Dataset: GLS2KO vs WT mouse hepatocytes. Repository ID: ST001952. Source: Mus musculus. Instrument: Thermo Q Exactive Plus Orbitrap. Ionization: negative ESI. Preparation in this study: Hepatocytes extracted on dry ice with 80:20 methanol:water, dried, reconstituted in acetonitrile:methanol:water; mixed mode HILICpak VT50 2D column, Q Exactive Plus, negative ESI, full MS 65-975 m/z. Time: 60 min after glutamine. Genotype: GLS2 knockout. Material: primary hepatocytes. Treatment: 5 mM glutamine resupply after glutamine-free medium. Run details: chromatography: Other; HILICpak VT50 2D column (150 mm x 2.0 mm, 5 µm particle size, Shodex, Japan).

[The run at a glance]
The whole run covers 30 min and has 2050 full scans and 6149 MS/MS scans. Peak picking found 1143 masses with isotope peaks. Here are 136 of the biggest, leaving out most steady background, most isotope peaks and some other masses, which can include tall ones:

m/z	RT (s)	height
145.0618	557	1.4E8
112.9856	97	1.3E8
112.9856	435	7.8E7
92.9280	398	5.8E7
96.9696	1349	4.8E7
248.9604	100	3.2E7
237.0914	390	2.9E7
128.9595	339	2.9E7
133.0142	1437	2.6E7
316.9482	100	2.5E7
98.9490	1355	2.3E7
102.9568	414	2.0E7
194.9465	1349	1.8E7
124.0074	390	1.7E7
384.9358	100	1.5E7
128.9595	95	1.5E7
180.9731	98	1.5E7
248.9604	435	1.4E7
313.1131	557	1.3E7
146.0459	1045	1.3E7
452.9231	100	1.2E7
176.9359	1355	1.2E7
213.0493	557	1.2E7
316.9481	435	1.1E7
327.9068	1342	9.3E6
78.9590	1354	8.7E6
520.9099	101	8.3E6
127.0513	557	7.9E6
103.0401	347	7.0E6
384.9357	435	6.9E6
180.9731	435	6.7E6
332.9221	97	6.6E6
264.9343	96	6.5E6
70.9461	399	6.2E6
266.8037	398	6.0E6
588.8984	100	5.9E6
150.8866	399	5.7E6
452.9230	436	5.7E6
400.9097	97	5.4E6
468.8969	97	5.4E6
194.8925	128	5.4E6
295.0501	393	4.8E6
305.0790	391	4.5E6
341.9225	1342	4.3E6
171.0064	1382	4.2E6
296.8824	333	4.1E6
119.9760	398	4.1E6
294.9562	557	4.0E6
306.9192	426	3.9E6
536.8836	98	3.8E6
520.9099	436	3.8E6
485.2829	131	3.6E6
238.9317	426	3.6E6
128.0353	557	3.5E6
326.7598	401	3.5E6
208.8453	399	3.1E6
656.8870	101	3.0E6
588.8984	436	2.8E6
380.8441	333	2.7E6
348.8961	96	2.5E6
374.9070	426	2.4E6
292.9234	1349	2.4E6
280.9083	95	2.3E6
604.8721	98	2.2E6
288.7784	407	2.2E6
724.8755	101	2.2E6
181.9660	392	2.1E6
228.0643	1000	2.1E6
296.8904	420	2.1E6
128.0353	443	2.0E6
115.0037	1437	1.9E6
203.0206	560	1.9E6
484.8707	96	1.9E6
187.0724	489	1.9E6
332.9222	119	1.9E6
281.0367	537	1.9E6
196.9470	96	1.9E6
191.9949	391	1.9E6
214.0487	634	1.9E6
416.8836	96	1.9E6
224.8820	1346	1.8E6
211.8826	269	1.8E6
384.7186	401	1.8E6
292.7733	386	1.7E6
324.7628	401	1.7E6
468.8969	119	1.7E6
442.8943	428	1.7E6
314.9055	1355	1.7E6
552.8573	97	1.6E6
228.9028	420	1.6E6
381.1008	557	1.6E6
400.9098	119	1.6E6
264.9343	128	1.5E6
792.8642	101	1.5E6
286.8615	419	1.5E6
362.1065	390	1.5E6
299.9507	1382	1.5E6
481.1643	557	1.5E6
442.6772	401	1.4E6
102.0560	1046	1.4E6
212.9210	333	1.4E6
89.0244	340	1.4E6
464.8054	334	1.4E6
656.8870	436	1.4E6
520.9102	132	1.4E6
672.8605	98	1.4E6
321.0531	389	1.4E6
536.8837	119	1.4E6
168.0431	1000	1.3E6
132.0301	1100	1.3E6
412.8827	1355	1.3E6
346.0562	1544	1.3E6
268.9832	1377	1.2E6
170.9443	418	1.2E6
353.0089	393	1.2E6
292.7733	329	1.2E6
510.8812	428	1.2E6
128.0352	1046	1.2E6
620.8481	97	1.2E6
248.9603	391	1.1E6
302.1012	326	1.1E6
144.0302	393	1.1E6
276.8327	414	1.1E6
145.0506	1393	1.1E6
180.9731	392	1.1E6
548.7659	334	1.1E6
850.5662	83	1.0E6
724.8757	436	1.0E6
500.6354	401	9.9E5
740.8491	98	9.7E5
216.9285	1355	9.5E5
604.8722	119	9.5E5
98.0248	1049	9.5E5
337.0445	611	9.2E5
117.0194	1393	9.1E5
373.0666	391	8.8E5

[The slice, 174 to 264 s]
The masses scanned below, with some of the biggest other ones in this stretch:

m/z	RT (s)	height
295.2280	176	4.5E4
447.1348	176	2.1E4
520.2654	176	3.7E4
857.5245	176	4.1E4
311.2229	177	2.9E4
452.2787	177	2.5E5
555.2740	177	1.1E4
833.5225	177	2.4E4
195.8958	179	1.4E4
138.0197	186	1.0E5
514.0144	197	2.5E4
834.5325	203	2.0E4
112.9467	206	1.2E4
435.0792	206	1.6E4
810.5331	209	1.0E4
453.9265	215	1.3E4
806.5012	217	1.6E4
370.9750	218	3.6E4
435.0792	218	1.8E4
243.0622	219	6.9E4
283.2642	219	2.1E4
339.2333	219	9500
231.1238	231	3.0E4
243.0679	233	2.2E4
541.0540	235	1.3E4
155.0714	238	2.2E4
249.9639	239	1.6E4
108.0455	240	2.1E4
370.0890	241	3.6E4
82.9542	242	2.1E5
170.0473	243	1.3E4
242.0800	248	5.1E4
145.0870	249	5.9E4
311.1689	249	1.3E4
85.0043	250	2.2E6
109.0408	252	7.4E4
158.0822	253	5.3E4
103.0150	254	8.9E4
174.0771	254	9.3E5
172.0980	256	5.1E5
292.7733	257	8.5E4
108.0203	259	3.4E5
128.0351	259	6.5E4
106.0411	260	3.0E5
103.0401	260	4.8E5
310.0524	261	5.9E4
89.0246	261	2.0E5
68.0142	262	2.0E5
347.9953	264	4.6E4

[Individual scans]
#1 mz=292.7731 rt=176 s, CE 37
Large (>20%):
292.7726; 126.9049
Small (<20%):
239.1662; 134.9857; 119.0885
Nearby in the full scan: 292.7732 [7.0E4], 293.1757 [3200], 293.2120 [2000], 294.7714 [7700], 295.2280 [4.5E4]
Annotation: Reads as inorganic or metal-containing ion. (p = 0.65)

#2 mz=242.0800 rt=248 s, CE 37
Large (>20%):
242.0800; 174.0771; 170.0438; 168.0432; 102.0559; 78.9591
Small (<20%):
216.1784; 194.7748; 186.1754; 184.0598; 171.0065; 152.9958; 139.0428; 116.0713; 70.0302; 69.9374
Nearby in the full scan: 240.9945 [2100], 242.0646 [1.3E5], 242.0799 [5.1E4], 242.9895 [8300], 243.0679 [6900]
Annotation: Ranked ion formulas (unconfirmed): C7H17NO6P- 0.85. The first would be C7H18NO6P as [M-H]-. If C7H17NO6P-: fragment formulas: 171.0065 C3H8O6P-, 168.0432 C4H11NO4P-, 152.9958 C3H6O5P-, 116.0713 C5H10NO2-, 102.0559 C4H8NO2-, 78.9591 O3P-. The spectrum may be mixed.

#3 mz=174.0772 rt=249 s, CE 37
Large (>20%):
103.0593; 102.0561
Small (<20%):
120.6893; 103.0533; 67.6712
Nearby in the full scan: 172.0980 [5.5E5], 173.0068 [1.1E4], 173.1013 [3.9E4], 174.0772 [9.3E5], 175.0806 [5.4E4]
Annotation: Ion C7H12NO4-, likely [M-H]- of C7H13NO4; structure open. Much of the strong signal is not assigned to this ion.

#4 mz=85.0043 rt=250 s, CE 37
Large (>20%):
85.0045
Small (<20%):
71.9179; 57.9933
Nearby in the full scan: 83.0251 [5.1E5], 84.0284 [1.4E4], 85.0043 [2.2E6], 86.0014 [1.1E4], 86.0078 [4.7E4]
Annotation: The ion is C2HN2O2-. This ion alone may not settle the call. (p = 0.97).
Peaks:
  57.9933 CNO2-
  85.0045 C2HN2O2- (precursor)

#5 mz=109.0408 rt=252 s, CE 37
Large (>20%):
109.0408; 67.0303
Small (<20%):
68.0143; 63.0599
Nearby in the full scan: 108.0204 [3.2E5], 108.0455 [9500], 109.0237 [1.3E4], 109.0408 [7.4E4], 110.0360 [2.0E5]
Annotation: Ion C5H5N2O-, likely [M-H]- of C5H6N2O; structure open. (p = 0.99).
Peaks:
  67.0303 C3H3N2-
  68.0143 C3H2NO-
  109.0408 C5H5N2O- (precursor)
Structure candidates for C5H6N2O [M-H]-, most likely first:
  1-Acetylimidazole, CC(=O)n1ccnc1, p=0.34
  something else, p=0.66

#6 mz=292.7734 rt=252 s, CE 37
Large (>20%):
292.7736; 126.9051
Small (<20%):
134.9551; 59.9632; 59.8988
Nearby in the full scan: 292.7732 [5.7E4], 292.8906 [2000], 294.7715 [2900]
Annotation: Reads as inorganic or metal-containing ion. (p = 0.65)

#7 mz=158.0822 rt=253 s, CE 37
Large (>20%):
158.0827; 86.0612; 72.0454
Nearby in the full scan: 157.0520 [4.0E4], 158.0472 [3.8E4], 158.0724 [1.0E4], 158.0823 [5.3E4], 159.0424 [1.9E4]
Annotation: Ion C7H12NO3-, likely [M-H]- of C7H13NO3; structure open. (p = 0.97).
Peaks:
  72.0454 C3H6NO-
  86.0612 C4H8NO-
  158.0827 C7H12NO3- (precursor)

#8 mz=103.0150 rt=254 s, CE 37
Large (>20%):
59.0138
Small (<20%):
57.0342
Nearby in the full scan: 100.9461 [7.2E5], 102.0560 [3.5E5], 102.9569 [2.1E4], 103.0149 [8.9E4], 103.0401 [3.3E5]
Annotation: Ion C2H3N2O3-, likely [M-H]- of C2H4N2O3; structure open. The spectrum may be mixed.

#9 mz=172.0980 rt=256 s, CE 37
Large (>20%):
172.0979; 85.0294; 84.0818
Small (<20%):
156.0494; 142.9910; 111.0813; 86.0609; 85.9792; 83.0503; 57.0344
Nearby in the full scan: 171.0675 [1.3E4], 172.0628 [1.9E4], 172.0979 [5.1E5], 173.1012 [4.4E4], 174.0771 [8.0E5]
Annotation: Ion C8H14NO3-, likely [M-H]- of C8H15NO3; structure open. (p = 0.99).
Peaks:
  57.0344 C3H5O-
  84.0818 C5H10N-
  85.0294 C4H5O2-
  86.0609 C4H8NO-
  111.0813 C7H11O-
  172.0979 C8H14NO3- (precursor)
Structure candidates for C8H15NO3 [M-H]-, most likely first:
  CC(C)(C(=O)O)N1CCOCC1, p=0.33
  something else, p=0.67

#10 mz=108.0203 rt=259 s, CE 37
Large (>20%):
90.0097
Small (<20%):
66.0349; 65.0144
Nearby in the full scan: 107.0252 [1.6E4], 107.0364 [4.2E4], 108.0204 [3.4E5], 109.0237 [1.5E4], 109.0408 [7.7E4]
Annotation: Ion C4H2N3O-, likely [M-H]- of C4H3N3O; structure open. (p = 0.98).
Peaks:
  65.0144 C3HN2-
  90.0097 C4N3-
Structure candidates for C4H3N3O [M-H]-, most likely first:
  2-[amino(hydroxy)methylidene]propanedinitrile, N#CC(C#N)=C(N)O, p=0.20
  N#CCC(C#N)=NO (in silico), p=0.11
  2-[(hydroxyamino)methylidene]propanedinitrile, N#CC(C#N)=CNO, p=0.07
  something else, p=0.62

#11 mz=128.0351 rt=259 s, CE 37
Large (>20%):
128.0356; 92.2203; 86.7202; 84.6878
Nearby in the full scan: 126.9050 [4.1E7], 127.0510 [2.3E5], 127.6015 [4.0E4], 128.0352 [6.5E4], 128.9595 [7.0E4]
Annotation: Best ion formula, uncertain: C5H6NO3-. This ion alone may not settle the call. The spectrum may be mixed.

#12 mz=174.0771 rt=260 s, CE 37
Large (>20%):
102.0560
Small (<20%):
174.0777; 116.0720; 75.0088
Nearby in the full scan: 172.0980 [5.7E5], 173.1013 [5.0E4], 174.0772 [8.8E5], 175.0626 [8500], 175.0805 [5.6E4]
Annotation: Ion C7H12NO4-, likely [M-H]- of C7H13NO4; structure open. (p = 0.98).
Peaks:
  75.0088 C2H3O3-
  102.0560 C4H8NO2-
  174.0777 C7H12NO4- (precursor)

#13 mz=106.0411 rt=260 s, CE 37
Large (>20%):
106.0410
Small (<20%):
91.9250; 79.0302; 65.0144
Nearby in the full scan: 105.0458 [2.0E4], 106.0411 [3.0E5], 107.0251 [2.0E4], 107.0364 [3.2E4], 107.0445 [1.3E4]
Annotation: Ion C5H4N3-, likely [M-H]- of C5H5N3; structure open. (p = 0.95).
Peaks:
  65.0144 C3HN2-
  79.0302 C4H3N2-
  106.0410 C5H4N3- (precursor)
Structure candidates for C5H5N3 [M-H]-, most likely first:
  5H-imidazo[1,2-b]pyrazole, c1cn2[nH]ccc2n1, p=0.07
  5-methyl-1H-pyrazole-3-carbonitrile, Cc1cc(C#N)n[nH]1, p=0.03
  something else, p=0.90

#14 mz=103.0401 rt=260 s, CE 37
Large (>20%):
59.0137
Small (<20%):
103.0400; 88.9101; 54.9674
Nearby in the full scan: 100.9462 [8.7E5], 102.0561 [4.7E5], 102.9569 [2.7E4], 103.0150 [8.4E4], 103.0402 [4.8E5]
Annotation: The ion is C4H7O3-. (p = 1.00).
Peaks:
  59.0137 C2H3O2-
  103.0400 C4H7O3- (precursor)

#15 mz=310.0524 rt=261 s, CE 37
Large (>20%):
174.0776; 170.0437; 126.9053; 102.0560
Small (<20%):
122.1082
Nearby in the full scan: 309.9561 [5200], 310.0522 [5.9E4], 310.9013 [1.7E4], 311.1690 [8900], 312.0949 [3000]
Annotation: Ranked ion formulas (unconfirmed): C8H12N3O10- 0.16.

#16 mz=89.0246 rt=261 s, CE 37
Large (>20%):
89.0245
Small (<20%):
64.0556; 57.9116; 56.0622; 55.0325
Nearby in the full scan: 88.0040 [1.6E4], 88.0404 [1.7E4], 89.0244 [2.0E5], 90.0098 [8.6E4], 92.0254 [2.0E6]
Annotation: Best ion formula, uncertain: C3H5O3-.

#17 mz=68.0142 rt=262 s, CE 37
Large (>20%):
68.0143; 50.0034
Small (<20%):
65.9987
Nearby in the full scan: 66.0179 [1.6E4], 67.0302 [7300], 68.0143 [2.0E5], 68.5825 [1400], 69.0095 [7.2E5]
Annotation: Ion C3H2NO-, likely [M-H]- of C3H3NO; structure open. (p = 0.90).
Peaks:
  50.0034 C3N-
  68.0143 C3H2NO- (precursor)

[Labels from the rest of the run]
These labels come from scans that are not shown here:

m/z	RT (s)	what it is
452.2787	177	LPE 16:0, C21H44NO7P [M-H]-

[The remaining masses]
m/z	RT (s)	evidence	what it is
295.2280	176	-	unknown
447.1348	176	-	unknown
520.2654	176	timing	probably [M-H+HCOONa]- of the molecule that gives 452.2787 (LPE 16:0)
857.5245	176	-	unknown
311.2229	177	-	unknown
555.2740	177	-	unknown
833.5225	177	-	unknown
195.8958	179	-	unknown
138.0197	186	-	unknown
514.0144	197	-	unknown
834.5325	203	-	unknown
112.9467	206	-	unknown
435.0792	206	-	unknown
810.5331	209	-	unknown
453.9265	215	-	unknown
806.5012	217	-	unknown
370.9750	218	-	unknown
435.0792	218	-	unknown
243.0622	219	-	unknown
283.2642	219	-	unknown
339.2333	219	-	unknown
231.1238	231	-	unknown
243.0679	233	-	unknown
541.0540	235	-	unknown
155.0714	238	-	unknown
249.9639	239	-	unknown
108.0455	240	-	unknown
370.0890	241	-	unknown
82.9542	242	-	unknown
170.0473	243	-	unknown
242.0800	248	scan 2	unknown
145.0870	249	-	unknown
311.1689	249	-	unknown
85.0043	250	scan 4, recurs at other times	probably C2HN2O2- (perhaps background, or a peak's tail)
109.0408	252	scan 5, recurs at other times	probably C5H6N2O [M-H]- (perhaps background, or a peak's tail)
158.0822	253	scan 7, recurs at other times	probably C7H13NO3 [M-H]- (perhaps background, or a peak's tail)
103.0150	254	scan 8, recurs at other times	probably C2H4N2O3 [M-H]- (the spectrum may be mixed) (perhaps background, or a peak's tail)
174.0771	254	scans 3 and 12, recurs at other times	probably C7H13NO4 [M-H]- (the spectrum may be mixed) (perhaps background, or a peak's tail)
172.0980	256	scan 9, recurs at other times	probably C8H15NO3 [M-H]- (perhaps background, or a peak's tail)
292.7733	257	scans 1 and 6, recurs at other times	probably an inorganic or metal-containing ion (perhaps background, or a peak's tail)
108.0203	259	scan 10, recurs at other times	probably C4H3N3O [M-H]- (perhaps background, or a peak's tail)
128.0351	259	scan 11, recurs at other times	tentatively C5H6NO3- (the spectrum may be mixed) (perhaps background, or a peak's tail)
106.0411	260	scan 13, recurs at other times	probably C5H5N3 [M-H]- (perhaps background, or a peak's tail)
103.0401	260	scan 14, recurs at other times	C4H7O3- (perhaps background, or a peak's tail)
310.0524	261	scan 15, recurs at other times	unknown (perhaps background, or a peak's tail)
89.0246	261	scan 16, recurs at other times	tentatively C3H5O3- (perhaps background, or a peak's tail)
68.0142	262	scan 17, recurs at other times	probably C3H3NO [M-H]- (perhaps background, or a peak's tail)
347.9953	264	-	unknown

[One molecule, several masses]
- At 177 s, 2 masses probably come from one molecule, LPE 16:0 (C21H44NO7P): 452.2787 [M-H]- and 520.2654 [M-H+HCOONa]-.